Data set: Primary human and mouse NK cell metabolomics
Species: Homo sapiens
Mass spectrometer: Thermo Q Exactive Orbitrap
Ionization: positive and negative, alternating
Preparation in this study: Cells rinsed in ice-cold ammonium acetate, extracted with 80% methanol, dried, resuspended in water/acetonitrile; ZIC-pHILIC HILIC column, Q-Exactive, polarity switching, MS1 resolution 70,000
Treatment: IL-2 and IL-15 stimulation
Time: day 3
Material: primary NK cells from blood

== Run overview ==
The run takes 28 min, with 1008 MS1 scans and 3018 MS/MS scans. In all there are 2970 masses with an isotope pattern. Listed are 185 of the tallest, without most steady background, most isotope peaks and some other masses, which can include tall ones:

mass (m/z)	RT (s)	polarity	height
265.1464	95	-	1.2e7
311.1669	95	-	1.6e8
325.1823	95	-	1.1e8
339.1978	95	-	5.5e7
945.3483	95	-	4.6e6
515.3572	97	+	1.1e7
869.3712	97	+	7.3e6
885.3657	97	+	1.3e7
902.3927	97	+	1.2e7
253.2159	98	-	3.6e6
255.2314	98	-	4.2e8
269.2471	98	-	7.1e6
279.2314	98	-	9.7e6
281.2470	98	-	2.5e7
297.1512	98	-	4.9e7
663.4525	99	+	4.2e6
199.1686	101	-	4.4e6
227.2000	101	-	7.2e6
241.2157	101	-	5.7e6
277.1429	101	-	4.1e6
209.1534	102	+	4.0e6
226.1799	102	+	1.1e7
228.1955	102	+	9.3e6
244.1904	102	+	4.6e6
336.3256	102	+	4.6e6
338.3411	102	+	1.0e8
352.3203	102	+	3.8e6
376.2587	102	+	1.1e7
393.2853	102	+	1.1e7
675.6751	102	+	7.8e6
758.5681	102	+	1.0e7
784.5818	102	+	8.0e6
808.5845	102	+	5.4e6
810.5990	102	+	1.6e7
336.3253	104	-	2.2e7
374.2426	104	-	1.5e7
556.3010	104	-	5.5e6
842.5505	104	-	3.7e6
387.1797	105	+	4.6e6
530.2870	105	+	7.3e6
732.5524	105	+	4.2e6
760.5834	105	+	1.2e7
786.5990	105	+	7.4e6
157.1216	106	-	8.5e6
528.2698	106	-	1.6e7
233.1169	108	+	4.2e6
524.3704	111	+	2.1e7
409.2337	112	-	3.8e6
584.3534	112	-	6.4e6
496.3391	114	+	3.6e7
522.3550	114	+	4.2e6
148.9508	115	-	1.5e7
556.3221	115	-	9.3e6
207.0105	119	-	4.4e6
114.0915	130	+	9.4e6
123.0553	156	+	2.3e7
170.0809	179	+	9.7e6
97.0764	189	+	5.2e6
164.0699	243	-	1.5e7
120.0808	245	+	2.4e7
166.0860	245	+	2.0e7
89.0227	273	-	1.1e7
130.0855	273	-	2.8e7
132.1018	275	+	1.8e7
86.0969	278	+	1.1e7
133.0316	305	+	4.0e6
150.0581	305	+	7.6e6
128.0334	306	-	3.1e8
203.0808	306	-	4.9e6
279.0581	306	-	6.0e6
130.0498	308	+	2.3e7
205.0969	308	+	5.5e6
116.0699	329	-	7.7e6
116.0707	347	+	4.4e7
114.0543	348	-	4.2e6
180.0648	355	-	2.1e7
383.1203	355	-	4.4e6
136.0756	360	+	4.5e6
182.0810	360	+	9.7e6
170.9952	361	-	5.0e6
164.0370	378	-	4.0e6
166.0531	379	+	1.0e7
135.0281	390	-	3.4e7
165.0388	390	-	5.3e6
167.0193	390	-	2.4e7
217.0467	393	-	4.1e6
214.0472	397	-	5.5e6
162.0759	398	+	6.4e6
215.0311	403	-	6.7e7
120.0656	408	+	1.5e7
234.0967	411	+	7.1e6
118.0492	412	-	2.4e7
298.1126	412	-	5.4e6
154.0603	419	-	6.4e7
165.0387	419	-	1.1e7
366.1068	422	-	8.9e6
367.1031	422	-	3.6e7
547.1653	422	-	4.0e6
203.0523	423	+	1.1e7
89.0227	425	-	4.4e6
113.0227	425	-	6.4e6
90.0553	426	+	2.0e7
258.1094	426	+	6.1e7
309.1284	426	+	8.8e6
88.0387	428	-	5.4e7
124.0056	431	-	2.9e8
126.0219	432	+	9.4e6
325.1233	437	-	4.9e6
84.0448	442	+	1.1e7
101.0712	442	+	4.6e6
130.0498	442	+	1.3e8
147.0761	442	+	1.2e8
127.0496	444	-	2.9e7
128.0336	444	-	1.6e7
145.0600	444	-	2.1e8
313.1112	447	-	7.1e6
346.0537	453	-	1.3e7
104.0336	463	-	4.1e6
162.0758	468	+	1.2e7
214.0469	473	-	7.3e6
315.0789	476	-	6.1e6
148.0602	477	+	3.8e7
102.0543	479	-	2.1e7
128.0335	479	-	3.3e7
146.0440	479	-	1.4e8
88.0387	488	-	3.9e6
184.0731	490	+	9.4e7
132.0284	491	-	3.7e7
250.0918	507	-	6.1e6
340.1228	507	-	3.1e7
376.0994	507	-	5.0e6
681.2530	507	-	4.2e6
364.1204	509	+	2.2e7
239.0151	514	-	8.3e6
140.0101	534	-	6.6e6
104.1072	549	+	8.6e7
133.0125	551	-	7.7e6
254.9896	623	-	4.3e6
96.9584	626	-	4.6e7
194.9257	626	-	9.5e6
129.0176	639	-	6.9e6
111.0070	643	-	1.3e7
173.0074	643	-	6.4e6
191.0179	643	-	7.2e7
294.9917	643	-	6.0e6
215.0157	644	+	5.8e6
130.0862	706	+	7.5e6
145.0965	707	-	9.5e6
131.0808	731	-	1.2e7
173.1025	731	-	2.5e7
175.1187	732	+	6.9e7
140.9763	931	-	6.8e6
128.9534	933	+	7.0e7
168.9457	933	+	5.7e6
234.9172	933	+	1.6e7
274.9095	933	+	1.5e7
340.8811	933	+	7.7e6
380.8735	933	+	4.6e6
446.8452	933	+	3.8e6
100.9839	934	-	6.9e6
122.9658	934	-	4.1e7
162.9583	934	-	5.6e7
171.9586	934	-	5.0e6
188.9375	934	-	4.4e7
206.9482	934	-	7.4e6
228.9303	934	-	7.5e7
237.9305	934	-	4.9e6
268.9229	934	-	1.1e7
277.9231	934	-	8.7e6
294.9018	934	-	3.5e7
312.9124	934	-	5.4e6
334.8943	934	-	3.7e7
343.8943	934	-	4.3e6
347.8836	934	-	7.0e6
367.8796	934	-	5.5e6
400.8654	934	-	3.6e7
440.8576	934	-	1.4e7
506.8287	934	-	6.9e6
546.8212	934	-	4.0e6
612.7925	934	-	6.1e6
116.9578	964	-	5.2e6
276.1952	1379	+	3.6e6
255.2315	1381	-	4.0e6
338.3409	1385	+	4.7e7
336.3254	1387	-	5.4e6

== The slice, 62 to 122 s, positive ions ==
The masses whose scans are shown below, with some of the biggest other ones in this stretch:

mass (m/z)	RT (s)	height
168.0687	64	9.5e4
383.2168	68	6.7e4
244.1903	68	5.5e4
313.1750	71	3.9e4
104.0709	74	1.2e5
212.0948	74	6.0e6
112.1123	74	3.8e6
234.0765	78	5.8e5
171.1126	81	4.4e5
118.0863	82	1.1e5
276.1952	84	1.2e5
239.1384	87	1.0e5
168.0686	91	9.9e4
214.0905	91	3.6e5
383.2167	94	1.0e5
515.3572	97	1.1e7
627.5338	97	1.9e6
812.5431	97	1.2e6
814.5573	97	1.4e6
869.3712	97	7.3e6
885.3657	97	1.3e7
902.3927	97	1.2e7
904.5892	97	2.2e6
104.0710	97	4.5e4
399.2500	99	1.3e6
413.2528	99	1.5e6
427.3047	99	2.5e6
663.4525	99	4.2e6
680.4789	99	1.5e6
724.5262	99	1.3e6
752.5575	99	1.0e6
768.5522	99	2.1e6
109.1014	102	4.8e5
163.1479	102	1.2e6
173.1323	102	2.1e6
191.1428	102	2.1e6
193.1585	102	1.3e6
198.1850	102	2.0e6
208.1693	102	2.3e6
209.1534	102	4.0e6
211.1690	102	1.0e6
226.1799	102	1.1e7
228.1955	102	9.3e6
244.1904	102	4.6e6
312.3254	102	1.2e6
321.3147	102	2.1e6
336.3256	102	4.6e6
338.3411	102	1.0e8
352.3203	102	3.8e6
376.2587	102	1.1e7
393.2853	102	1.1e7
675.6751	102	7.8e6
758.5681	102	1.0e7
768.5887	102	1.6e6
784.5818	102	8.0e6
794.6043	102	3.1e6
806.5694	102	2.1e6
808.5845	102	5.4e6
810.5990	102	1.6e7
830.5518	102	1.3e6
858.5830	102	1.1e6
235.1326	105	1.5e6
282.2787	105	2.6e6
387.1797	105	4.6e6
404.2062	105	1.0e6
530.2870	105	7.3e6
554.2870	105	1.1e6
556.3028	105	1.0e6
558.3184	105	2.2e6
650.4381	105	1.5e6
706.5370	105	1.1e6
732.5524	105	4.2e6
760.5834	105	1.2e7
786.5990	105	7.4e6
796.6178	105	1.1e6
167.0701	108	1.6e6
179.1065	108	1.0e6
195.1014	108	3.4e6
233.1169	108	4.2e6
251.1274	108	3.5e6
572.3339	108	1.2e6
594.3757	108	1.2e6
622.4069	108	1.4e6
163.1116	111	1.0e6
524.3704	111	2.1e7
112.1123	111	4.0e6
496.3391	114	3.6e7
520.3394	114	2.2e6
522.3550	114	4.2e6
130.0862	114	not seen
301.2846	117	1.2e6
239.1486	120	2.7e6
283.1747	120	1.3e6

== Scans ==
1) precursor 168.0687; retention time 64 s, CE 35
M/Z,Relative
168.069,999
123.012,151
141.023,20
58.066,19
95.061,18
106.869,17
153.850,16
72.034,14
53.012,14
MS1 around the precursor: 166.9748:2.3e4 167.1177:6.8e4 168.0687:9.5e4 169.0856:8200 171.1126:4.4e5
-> Best ion formula, uncertain: C5H14NO3S+. Possibly formed in the source. Estimated probability 0.86.
Assigned peaks:
  58.066: C3H8N+
  123.012: C3H7O3S+ (loss of C2H7N)
  168.069: precursor

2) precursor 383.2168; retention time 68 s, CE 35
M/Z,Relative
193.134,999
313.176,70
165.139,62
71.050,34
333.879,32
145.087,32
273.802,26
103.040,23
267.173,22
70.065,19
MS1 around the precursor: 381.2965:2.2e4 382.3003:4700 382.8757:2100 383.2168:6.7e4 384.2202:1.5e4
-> Formula candidates: C19H31N2O6+ 0.54. Top candidate: [M+H]+ of C19H30N2O6. Assuming C19H31N2O6+: peaks explained: 313.176 C15H25N2O5+, 193.134 C11H17N2O+, 165.139 C10H17N2+. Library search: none.

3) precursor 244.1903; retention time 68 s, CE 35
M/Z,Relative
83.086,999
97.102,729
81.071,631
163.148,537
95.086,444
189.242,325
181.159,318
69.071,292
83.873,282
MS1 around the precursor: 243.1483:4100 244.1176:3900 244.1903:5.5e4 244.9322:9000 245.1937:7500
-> The ion is C13H26NO3+. Estimated probability 0.99.
Assigned peaks:
  69.071: C5H9+
  81.071: C6H9+
  83.086: C6H11+
  95.086: C7H11+
  97.102: C7H13+
  163.148: C12H19+
  181.159: C12H21O+ (loss of CH5NO2)

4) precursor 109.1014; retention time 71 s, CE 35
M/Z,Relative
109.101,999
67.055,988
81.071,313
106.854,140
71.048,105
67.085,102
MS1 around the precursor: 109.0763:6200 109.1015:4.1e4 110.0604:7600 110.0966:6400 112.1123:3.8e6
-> Best ion formula, uncertain: C8H13+. Estimated probability 0.90.
Assigned peaks:
  67.055: C5H7+ (loss of C3H6)
  81.071: C6H9+ (loss of C2H4)
  109.101: precursor

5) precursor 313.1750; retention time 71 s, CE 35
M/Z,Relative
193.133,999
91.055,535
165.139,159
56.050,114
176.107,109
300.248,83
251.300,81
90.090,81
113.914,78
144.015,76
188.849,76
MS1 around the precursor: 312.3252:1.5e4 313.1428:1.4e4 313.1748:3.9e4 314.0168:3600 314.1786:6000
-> Formula candidates: C15H25N2O5+ 0.55. Top candidate: [M+H]+ of C15H24N2O5. Assuming C15H25N2O5+: assigned ions: 193.133 C11H17N2O+, 176.107 C11H14NO+, 165.139 C10H17N2+, 91.055 C7H7+, 56.050 C3H6N+. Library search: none.

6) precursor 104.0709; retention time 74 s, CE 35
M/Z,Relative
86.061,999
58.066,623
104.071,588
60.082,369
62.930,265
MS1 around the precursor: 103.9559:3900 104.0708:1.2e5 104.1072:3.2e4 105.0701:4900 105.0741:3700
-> Likely formula C4H9NO2 ([M+H]+, ion C4H10NO2+). Estimated probability 0.97. Class: Carboxylic acids and derivatives.
Assigned peaks:
  58.066: C3H8N+ (loss of CH2O2)
  60.082: C3H10N+ (loss of CO2)
  86.061: C4H8NO+ (loss of H2O)
  104.071: precursor
Chance of each structure for C4H9NO2 [M+H]+:
  3-aminoisobutanoic acid, CC(CN)C(=O)O 23%
  something else 77%

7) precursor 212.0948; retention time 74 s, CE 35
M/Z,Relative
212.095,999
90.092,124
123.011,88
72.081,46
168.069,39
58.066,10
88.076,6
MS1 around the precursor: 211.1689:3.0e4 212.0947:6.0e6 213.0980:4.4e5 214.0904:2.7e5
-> The ion is C7H18NO4S+. Estimated probability 1.00. Class: Organic sulfonic acids and derivatives.
Assigned peaks:
  58.066: C3H8N+
  72.081: C4H10N+
  88.076: C4H10NO+
  90.092: C4H12NO+
  123.011: C3H7O3S+ (loss of C4H11NO)
  168.069: C5H14NO3S+ (loss of C2H4O)
  212.095: precursor

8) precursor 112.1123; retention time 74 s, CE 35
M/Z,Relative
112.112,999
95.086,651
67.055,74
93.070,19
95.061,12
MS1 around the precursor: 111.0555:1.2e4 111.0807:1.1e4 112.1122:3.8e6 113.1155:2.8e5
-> The ion is C7H14N+. Estimated probability 1.00.
Assigned peaks:
  67.055: C5H7+ (loss of C2H7N)
  95.086: C7H11+ (loss of NH3)
  112.112: precursor

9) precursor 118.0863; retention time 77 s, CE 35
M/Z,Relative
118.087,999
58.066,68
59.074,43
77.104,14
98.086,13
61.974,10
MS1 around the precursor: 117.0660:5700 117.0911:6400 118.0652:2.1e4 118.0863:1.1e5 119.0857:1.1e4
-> The ion is C5H12NO2+. Estimated probability 1.00.
Assigned peaks:
  58.066: C3H8N+ (loss of C2H4O2)
  118.087: precursor

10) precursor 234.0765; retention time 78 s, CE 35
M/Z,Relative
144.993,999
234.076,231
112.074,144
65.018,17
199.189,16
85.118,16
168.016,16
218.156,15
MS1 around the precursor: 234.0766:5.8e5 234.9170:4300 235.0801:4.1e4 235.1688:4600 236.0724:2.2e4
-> Likely formula C7H17NO4S ([M+Na]+, ion C7H17NNaO4S+). Estimated probability 0.87.
Assigned peaks:
  112.074: C4H11NNaO+
  144.993: C3H6NaO3S+ (loss of C4H11NO)
  234.076: precursor
Chance of each structure for C7H17NO4S [M+Na]+:
  C[N+](C)(CCO)CCCS(=O)(=O)[O-] 32%
  something else 68%

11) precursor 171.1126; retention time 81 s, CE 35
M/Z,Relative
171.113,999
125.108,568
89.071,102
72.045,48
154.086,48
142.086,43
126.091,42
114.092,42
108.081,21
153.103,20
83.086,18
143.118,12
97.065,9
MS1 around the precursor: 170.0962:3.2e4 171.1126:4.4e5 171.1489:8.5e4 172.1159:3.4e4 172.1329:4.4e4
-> The ion is C8H15N2O2+. Estimated probability 0.99.
Assigned peaks:
  72.045: C3H6NO+ (loss of C5H9NO)
  89.071: C3H9N2O+ (loss of C5H6O)
  114.092: C6H12NO+ (loss of C2H3NO)
  125.108: C7H13N2+ (loss of CH2O2)
  126.091: C7H12NO+ (loss of CH3NO)
  142.086: C7H12NO2+ (loss of CH3N)
  154.086: C8H12NO2+ (loss of NH3)
  171.113: precursor

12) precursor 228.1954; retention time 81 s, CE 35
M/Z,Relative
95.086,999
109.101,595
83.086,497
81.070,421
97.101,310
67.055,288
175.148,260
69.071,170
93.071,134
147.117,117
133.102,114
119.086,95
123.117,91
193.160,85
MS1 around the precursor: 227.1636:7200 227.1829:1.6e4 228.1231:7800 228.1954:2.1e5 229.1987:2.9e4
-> The ion is C13H26NO2+. Estimated probability 1.00.
Assigned peaks:
  67.055: C5H7+
  69.071: C5H9+
  81.070: C6H9+
  83.086: C6H11+
  93.071: C7H9+
  95.086: C7H11+
  97.101: C7H13+
  109.101: C8H13+
  119.086: C9H11+
  123.117: C9H15+
  133.102: C10H13+
  147.117: C11H15+
  175.148: C13H19+ (loss of 2 H2O + NH3)
  193.160: C13H21O+ (loss of H2O + NH3)

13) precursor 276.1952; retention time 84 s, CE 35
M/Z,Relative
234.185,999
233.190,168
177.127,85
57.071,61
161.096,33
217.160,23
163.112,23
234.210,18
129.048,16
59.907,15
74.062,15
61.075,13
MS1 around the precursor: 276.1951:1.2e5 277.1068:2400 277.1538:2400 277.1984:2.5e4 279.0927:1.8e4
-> The ion is C17H26NO2+. Estimated probability 0.99.
Assigned peaks:
  57.071: C4H9+
  177.127: C12H17O+ (loss of C5H9NO)
  233.190: C16H25O+ (loss of HNCO)
  234.185: C15H24NO+ (loss of C2H2O)

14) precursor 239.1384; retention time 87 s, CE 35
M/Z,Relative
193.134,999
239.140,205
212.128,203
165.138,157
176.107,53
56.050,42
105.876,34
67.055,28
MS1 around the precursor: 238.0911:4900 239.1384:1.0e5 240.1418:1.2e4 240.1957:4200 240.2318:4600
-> The ion is C12H19N2O3+. Estimated probability 0.98.
Assigned peaks:
  56.050: C3H6N+
  165.138: C10H17N2+ (loss of C2H2O3)
  176.107: C11H14NO+ (loss of CH5NO2)
  193.134: C11H17N2O+ (loss of CH2O2)
  212.128: C11H18NO3+ (loss of HCN)
  239.140: precursor
Chance of each structure for C12H18N2O3 [M+H]+:
  O=C(O)C1C2CNCC(C2)C2CCCC(=O)N21 4%
  2-amino-6-(2-formyl-5-methylpyrrol-1-yl)hexanoic acid, Cc1ccc(C=O)n1CCCCC(N)C(=O)O (in silico) 4%
  O=C(O)C1CC2(CN1)CC1(CCCC1)NC2=O 3%
  something else 89%

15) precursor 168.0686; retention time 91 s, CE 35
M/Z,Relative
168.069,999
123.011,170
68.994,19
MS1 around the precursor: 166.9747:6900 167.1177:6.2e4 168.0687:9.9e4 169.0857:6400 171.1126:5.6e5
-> Best ion formula, uncertain: C5H14NO3S+. Possibly formed in the source. Estimated probability 0.69.
Assigned peaks:
  123.011: C3H7O3S+ (loss of C2H7N)
  168.069: precursor

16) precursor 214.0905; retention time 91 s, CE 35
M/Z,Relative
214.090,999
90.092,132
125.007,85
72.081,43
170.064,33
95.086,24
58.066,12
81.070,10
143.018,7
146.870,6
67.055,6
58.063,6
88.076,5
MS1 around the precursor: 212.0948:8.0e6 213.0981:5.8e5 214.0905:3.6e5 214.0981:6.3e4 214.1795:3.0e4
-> By mass alone: 95.086 C7H11+, 90.092 C4H12NO+, 81.070 C6H9+, 72.081 C4H10N+, 58.066 C3H8N+. Formula candidates: C10H16NO2S+ 0.45. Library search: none.

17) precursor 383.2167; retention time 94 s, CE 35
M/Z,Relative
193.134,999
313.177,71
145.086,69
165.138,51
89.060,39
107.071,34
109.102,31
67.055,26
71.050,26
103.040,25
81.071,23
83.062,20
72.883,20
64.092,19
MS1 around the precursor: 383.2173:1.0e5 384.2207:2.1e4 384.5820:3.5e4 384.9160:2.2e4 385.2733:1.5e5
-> Formula candidates: C19H31N2O6+ 0.59. Top candidate: [M+H]+ of C19H30N2O6. Assuming C19H31N2O6+: fragment formulas: 313.177 C15H25N2O5+, 193.134 C11H17N2O+, 165.138 C10H17N2+, 145.086 C7H13O3+. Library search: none.

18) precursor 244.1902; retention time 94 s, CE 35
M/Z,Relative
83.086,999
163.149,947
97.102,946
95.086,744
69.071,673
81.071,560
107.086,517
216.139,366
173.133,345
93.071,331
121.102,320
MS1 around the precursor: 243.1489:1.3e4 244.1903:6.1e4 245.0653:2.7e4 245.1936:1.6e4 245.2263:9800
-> The ion is C13H26NO3+. This scan alone may not settle the call. Estimated probability 0.97.
Assigned peaks:
  69.071: C5H9+
  81.071: C6H9+
  83.086: C6H11+
  93.071: C7H9+
  95.086: C7H11+
  97.102: C7H13+
  107.086: C8H11+
  121.102: C9H13+
  163.149: C12H19+
  173.133: C13H17+

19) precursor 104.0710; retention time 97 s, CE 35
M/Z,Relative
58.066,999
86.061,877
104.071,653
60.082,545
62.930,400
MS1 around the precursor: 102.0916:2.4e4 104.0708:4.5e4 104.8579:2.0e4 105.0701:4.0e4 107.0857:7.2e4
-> Likely formula C4H9NO2 ([M+H]+, ion C4H10NO2+). Estimated probability 0.97. Class: Carboxylic acids and derivatives.
Assigned peaks:
  58.066: C3H8N+ (loss of CH2O2)
  60.082: C3H10N+ (loss of CO2)
  86.061: C4H8NO+ (loss of H2O)
  104.071: precursor
Chance of each structure for C4H9NO2 [M+H]+:
  3-aminoisobutanoic acid, CC(CN)C(=O)O 23%
  something else 77%

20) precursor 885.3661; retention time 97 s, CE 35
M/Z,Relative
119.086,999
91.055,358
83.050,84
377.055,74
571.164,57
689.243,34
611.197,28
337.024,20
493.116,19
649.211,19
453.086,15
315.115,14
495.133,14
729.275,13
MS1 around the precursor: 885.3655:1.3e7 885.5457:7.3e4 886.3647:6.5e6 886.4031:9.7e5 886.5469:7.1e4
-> By mass alone: 119.086 C9H11+, 91.055 C7H7+. Formula: undetermined. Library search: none.

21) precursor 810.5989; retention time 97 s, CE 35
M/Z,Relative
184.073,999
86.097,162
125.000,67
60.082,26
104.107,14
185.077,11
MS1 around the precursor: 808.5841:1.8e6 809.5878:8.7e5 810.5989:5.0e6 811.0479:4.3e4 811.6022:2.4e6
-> Level 3: PC 38:4 | C46H84NO8P | [M+H]+.
Assigned peaks:
  86.097: C5H12N+
  125.000: C2H6O4P+
  184.073: C5H15NO4P+

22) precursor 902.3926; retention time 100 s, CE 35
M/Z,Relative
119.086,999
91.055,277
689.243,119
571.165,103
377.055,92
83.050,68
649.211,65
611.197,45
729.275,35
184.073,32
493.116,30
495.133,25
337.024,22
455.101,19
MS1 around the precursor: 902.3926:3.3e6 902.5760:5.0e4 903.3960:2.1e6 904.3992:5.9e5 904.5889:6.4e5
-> [M+NH4]+ of C53H58O8P2; best candidate, uncertain: CC(C)(c1ccccc1)c1ccc(OP2(=O)OCC3(CO2)COP(=O)(Oc2ccc(C(C)(C)c4ccccc4)cc2C(C)(C)c2ccccc2)OC3)c(C(C)(C)c2ccccc2)c1. Estimated probability 0.69.
Assigned peaks:
  83.050: C5H7O+
  91.055: C7H7+
  119.086: C9H11+
  689.243: C38H43O8P2+

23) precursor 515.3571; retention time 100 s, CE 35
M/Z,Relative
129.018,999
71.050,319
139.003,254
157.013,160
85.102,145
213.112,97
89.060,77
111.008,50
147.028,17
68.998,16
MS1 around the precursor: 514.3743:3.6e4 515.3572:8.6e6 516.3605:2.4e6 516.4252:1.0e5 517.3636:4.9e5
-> Level 2: Butyryl trihexyl citrate | C28H50O8 | [M+H]+ | CCCCCCOC(=O)CC(CC(=O)OCCCCCC)(OC(=O)CCC)C(=O)OCCCCCC.
Assigned peaks:
  68.998: C3HO2+
  71.050: C4H7O+
  85.102: C6H13+
  111.008: C5H3O3+
  129.018: C5H5O4+
  157.013: C6H5O5+
  213.112: C11H17O4+

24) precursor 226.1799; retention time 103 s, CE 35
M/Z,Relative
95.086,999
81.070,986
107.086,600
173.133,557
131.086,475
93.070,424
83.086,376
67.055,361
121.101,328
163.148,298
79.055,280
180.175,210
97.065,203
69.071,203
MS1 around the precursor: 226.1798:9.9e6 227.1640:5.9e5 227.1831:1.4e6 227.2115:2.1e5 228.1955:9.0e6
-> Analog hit: Brassylic acid | O=C(O)CCCCCCCCCCCC(=O)O | [M+H-H2O]+ | delta -0.9840 | +HN -O. That gives C13H24NO2+. Likely change: O replaced by NH (such as acid to amide). The link is tentative.
Assigned peaks:
  79.055: C6H7+
  81.070: C6H9+
  83.086: C6H11+
  93.070: C7H9+
  95.086: C7H11+
  97.065: C6H9O+
  107.086: C8H11+
  121.101: C9H13+
  131.086: C10H11+
  163.148: C12H19+ (loss of CH5NO2)
  173.133: C13H17+ (loss of 2 H2O + NH3)
  180.175: C12H22N+ (loss of CH2O2)

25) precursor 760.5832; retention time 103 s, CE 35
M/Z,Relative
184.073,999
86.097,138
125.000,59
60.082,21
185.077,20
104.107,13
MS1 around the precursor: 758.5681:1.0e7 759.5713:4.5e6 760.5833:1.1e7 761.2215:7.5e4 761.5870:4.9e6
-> Fragments are those of a phosphatidylcholine. Mass fits PC 34:1, C42H82NO8P, as [M+H]+.
Assigned peaks:
  86.097: C5H12N+
  125.000: C2H6O4P+
  184.073: C5H15NO4P+

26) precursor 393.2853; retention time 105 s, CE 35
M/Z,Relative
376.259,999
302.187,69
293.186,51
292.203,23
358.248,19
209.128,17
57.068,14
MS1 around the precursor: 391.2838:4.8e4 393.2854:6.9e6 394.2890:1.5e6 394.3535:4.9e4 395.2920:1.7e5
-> [M+NH4]+ of C21H33N3O3; best candidate, uncertain: CC(C)(C)C(=O)Nc1cc(NC(=O)C(C)(C)C)cc(NC(=O)C(C)(C)C)c1. Estimated probability 0.65.
Assigned peaks:
  293.186: C16H25N2O3+
  376.259: C21H34N3O3+ (loss of NH3)
Chance of each structure for C21H33N3O3 [M+NH4]+:
  CC(C)(C)C(=O)Nc1cc(NC(=O)C(C)(C)C)cc(NC(=O)C(C)(C)C)c1 65%
  N-[3,5-bis(2-methylbutanoylamino)phenyl]-2-methylbutanamide, CCC(C)C(=O)Nc1cc(NC(=O)C(C)CC)cc(NC(=O)C(C)CC)c1 5%
  something else 30%

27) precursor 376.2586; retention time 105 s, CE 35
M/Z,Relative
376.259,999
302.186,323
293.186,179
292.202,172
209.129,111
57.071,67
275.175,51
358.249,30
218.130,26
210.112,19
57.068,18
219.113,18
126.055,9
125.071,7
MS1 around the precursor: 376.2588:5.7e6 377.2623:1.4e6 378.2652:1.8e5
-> Appears at about the same time as scan 26, and the two masses fit one molecule, C21H33N3O3, as [M+NH4]+ there and [M+H]+ here. That would make the ion C21H34N3O3+.
Assigned peaks:
  57.071: C4H9+
  209.129: C11H17N2O2+
  210.112: C11H16NO3+
  218.130: C12H16N3O+
  219.113: C12H15N2O2+
  275.175: C16H23N2O2+
  292.202: C16H26N3O2+ (loss of C5H8O)
  293.186: C16H25N2O3+ (loss of C5H9N)
  302.186: C17H24N3O2+ (loss of C4H10O)
  358.249: C21H32N3O2+ (loss of H2O)
  376.259: precursor

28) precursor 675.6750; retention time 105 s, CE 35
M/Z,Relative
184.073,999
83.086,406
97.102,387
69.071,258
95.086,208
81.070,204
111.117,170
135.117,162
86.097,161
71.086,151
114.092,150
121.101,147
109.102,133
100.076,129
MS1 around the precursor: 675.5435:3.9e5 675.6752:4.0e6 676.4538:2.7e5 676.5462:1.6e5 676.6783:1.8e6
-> By mass alone: 135.117 C10H15+, 121.101 C9H13+, 111.117 C8H15+, 109.102 C8H13+, 97.102 C7H13+, 95.086 C7H11+, 86.097 C5H12N+, 83.086 C6H11+, 81.070 C6H9+, 71.086 C5H11+, 69.071 C5H9+. Formula: undetermined. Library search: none.

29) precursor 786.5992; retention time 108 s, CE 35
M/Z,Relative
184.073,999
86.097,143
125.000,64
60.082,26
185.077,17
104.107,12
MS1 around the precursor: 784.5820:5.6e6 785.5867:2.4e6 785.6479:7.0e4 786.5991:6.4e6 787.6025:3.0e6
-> Level 3: PC 36:2 | C44H84NO8P | [M+H]+. Sum composition; the individual chains are not resolved.
Assigned peaks:
  86.097: C5H12N+
  125.000: C2H6O4P+
  184.073: C5H15NO4P+

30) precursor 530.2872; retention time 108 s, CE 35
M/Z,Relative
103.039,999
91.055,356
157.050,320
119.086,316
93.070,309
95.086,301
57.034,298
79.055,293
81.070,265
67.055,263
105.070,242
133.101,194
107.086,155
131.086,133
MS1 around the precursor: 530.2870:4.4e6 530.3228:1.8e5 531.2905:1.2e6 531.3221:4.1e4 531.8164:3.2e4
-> The ion is C26H45NO8P+. Estimated probability 0.98. Class: Glycerophospholipids.
Assigned peaks:
  57.034: C3H5O+
  67.055: C5H7+
  79.055: C6H7+
  81.070: C6H9+
  91.055: C7H7+
  93.070: C7H9+
  95.086: C7H11+
  103.039: C4H7O3+
  105.070: C8H9+
  107.086: C8H11+
  119.086: C9H11+
  131.086: C10H11+
  133.101: C10H13+
  157.050: C7H9O4+

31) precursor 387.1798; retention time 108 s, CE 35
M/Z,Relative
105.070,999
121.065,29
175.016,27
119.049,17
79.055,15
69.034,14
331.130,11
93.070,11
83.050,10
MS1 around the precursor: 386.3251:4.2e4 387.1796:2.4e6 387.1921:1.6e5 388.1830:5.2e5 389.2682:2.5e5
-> [M+H]+ of C22H26O6; best candidate, uncertain: Cc1ccc(C2OC3COC(c4ccc(C)cc4)OC3C(C(O)CO)O2)cc1. Estimated probability 0.50.
Assigned peaks:
  105.070: C8H9+
Chance of each structure for C22H26O6 [M+H]+:
  Cc1ccc(C2OC3COC(c4ccc(C)cc4)OC3C(C(O)CO)O2)cc1 50%
  Cc1ccc(C2OCC(C3OC(c4ccc(C)cc4)OC3C(O)CO)O2)cc1 5%
  Cc1ccc(C2OCC(C(O)C(O)C3COC(c4ccc(C)cc4)O3)O2)cc1 4%
  something else 41%

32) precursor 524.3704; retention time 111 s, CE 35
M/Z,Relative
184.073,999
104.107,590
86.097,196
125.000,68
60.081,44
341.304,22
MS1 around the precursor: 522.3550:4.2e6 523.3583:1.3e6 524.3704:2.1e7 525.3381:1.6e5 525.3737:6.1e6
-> [M+H]+ of LPC 18:0, C26H54NO7P (rule-based lipid annotation).
Assigned peaks:
  60.081: C3H10N+
  86.097: C5H12N+
  104.107: C5H14NO+
  125.000: C2H6O4P+
  184.073: C5H15NO4P+

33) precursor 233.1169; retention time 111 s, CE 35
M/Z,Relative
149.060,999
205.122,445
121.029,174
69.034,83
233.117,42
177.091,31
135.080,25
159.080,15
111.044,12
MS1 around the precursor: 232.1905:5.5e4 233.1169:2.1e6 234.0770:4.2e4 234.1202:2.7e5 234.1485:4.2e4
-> The ion is C14H17O3+. Estimated probability 1.00. Class: Organooxygen compounds.
Assigned peaks:
  69.034: C4H5O+
  121.029: C7H5O2+
  149.060: C9H9O2+ (loss of C5H8O)
  205.122: C13H17O2+ (loss of CO)
  233.117: precursor

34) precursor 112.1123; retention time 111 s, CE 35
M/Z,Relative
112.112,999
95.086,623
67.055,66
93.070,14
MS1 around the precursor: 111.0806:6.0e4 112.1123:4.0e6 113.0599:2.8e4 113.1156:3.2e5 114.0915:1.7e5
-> The ion is C7H14N+. Estimated probability 1.00.
Assigned peaks:
  67.055: C5H7+ (loss of C2H7N)
  95.086: C7H11+ (loss of NH3)
  112.112: precursor

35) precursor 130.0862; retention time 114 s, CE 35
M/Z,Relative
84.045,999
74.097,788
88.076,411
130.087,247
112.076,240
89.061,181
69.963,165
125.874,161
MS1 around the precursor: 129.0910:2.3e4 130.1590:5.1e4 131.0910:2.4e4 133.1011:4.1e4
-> Likely formula C6H11NO2 ([M+H]+, ion C6H12NO2+). Estimated probability 0.81.
Assigned peaks:
  74.097: C4H12N+ (loss of C2O2)
  84.045: C4H6NO+ (loss of C2H6O)
  88.076: C4H10NO+ (loss of C2H2O)
  89.061: C4H9O2+ (loss of C2H3N)
  112.076: C6H10NO+ (loss of H2O)
  130.087: precursor

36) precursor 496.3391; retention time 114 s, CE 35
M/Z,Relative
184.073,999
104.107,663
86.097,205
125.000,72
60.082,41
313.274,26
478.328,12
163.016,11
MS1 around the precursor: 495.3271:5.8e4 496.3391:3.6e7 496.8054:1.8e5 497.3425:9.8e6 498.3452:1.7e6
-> Fragments are those of a lysophosphatidylcholine. Mass fits LPC 16:0, C24H50NO7P, as [M+H]+. The spectrum gives chain length, not branching or attachment site.
Assigned peaks:
  60.082: C3H10N+
  86.097: C5H12N+
  104.107: C5H14NO+
  125.000: C2H6O4P+
  184.073: C5H15NO4P+

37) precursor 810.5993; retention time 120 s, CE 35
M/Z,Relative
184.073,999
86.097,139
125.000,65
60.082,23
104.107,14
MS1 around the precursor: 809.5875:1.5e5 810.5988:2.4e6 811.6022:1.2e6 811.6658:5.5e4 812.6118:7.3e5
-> [M+H]+ of PC 38:4, C46H84NO8P (rule-based lipid annotation).
Assigned peaks:
  86.097: C5H12N+
  125.000: C2H6O4P+
  184.073: C5H15NO4P+

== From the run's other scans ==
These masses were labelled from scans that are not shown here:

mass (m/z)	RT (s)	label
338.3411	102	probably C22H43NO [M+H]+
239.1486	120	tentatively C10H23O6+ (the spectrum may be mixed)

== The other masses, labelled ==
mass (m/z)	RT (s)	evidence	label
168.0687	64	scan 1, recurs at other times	tentatively C5H14NO3S+ (perhaps background, or a peak's tail)
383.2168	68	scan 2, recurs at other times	unknown (perhaps background, or a peak's tail)
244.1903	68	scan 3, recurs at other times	C13H26NO3+ (perhaps background, or a peak's tail)
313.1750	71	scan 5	unknown
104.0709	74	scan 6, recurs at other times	probably C4H9NO2 [M+H]+ (perhaps background, or a peak's tail)
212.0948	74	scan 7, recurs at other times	C7H18NO4S+ (perhaps background, or a peak's tail)
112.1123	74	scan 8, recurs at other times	C7H14N+ (perhaps background, or a peak's tail)
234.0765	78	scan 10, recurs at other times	probably C7H17NO4S [M+Na]+ (perhaps background, or a peak's tail)
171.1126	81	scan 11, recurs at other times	C8H15N2O2+ (perhaps background, or a peak's tail)
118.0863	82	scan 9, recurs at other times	C5H12NO2+ (perhaps background, or a peak's tail)
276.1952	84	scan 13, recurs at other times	C17H26NO2+ (perhaps background, or a peak's tail)
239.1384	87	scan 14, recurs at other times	C12H19N2O3+ (perhaps background, or a peak's tail)
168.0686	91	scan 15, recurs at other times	tentatively C5H14NO3S+ (perhaps background, or a peak's tail)
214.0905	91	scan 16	unknown
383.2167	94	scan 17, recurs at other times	unknown (perhaps background, or a peak's tail)
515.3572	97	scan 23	putatively Butyryl trihexyl citrate, C28H50O8 [M+H]+, usually a lab contaminant
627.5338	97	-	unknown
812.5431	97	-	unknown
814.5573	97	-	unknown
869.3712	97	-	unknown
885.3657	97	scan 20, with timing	probably [M+H]+ of the molecule that gives 902.3927 (C53H58O8P2), usually a lab contaminant
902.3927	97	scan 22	tentatively CC(C)(c1ccccc1)c1ccc(OP2(=O)OCC3(CO2)COP(=O)(Oc2ccc(C(C)(C)c4ccccc4)cc2C(C)(C)c2ccccc2)OC3)c(C(C)(C)c2ccccc2)c1, C53H58O8P2 [M+NH4]+, usually a lab contaminant
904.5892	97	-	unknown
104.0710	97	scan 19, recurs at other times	probably C4H9NO2 [M+H]+ (perhaps background, or a peak's tail)
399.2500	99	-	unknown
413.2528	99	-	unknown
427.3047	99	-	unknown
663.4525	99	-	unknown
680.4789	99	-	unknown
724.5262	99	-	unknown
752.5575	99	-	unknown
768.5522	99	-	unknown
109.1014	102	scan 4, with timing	C8H13+, probably an in-source fragment of the molecule that gives 228.1955 (C13H22O2)
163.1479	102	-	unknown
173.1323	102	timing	probably an in-source fragment of the molecule that gives 244.1904 (C13H26NO3+)
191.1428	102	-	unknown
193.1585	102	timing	probably [M+H-H2O]+ of the molecule that gives 228.1955 (C13H22O2)
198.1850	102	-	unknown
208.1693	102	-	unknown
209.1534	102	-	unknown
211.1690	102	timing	probably [M+H]+ of the molecule that gives 228.1955 (C13H22O2)
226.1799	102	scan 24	C13H24NO2+
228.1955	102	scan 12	C13H26NO2+, which with 211.1690, 193.1585 and 109.1014 fits [M+NH4]+ of C13H22O2
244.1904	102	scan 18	probably C13H26NO3+
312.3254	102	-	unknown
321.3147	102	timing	probably [M+H-NH3]+ of the molecule that gives 338.3411 (C22H43NO)
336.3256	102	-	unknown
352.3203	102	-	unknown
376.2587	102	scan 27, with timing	probably [M+H]+ of the molecule that gives 393.2853 (C21H33N3O3), usually a lab contaminant
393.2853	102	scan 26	tentatively CC(C)(C)C(=O)Nc1cc(NC(=O)C(C)(C)C)cc(NC(=O)C(C)(C)C)c1, C21H33N3O3 [M+NH4]+, usually a lab contaminant
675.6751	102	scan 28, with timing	probably [2M+H]+ of the molecule that gives 338.3411 (C22H43NO)
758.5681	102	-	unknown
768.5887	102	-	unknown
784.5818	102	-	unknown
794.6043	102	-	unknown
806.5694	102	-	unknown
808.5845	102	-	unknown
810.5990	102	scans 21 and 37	PC 38:4, C46H84NO8P [M+H]+
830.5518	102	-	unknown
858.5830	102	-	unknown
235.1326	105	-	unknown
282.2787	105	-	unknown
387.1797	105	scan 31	tentatively Cc1ccc(C2OC3COC(c4ccc(C)cc4)OC3C(C(O)CO)O2)cc1, C22H26O6 [M+H]+
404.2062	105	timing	probably [M+NH4]+ of the molecule that gives 387.1797 (C22H26O6)
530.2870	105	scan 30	C26H45NO8P+
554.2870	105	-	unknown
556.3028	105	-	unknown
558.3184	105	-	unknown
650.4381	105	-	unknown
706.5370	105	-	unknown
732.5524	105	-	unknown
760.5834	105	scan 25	PC 34:1, C42H82NO8P [M+H]+
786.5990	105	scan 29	PC 36:2, C44H84NO8P [M+H]+
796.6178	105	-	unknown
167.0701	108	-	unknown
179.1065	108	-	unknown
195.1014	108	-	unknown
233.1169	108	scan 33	C14H17O3+
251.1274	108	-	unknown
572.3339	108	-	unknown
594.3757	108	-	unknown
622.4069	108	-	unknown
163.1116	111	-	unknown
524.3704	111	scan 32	LPC 18:0, C26H54NO7P [M+H]+
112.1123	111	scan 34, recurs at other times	C7H14N+ (perhaps background, or a peak's tail)
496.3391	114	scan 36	LPC 16:0, C24H50NO7P [M+H]+
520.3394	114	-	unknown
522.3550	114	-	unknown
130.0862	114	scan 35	probably C6H11NO2 [M+H]+ (not in the survey scan, so doubtful)
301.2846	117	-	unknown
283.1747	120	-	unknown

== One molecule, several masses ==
- At 97 s, 2 masses probably come from one molecule, tentatively CC(C)(c1ccccc1)c1ccc(OP2(=O)OCC3(CO2)COP(=O)(Oc2ccc(C(C)(C)c4ccccc4)cc2C(C)(C)c2ccccc2)OC3)c(C(C)(C)c2ccccc2)c1 (C53H58O8P2), usually a lab contaminant: 902.3927 [M+NH4]+ and 885.3657 [M+H]+.
- At 102 s, 2 masses probably come from one molecule, tentatively CC(C)(C)C(=O)Nc1cc(NC(=O)C(C)(C)C)cc(NC(=O)C(C)(C)C)c1 (C21H33N3O3), usually a lab contaminant: 393.2853 [M+NH4]+ and 376.2587 [M+H]+.
- At 102 s, 3 masses probably come from one molecule, C22H43NO: 338.3411 [M+H]+, 675.6751 [2M+H]+ and 321.3147 [M+H-NH3]+.
- At 102 s, 4 masses probably come from one molecule, C13H22O2: 228.1955 [M+NH4]+, 211.1690 [M+H]+, 193.1585 [M+H-H2O]+ and 109.1014 fragment.
- At 105 s, 2 masses probably come from one molecule, tentatively Cc1ccc(C2OC3COC(c4ccc(C)cc4)OC3C(C(O)CO)O2)cc1 (C22H26O6): 387.1797 [M+H]+ and 404.2062 [M+NH4]+.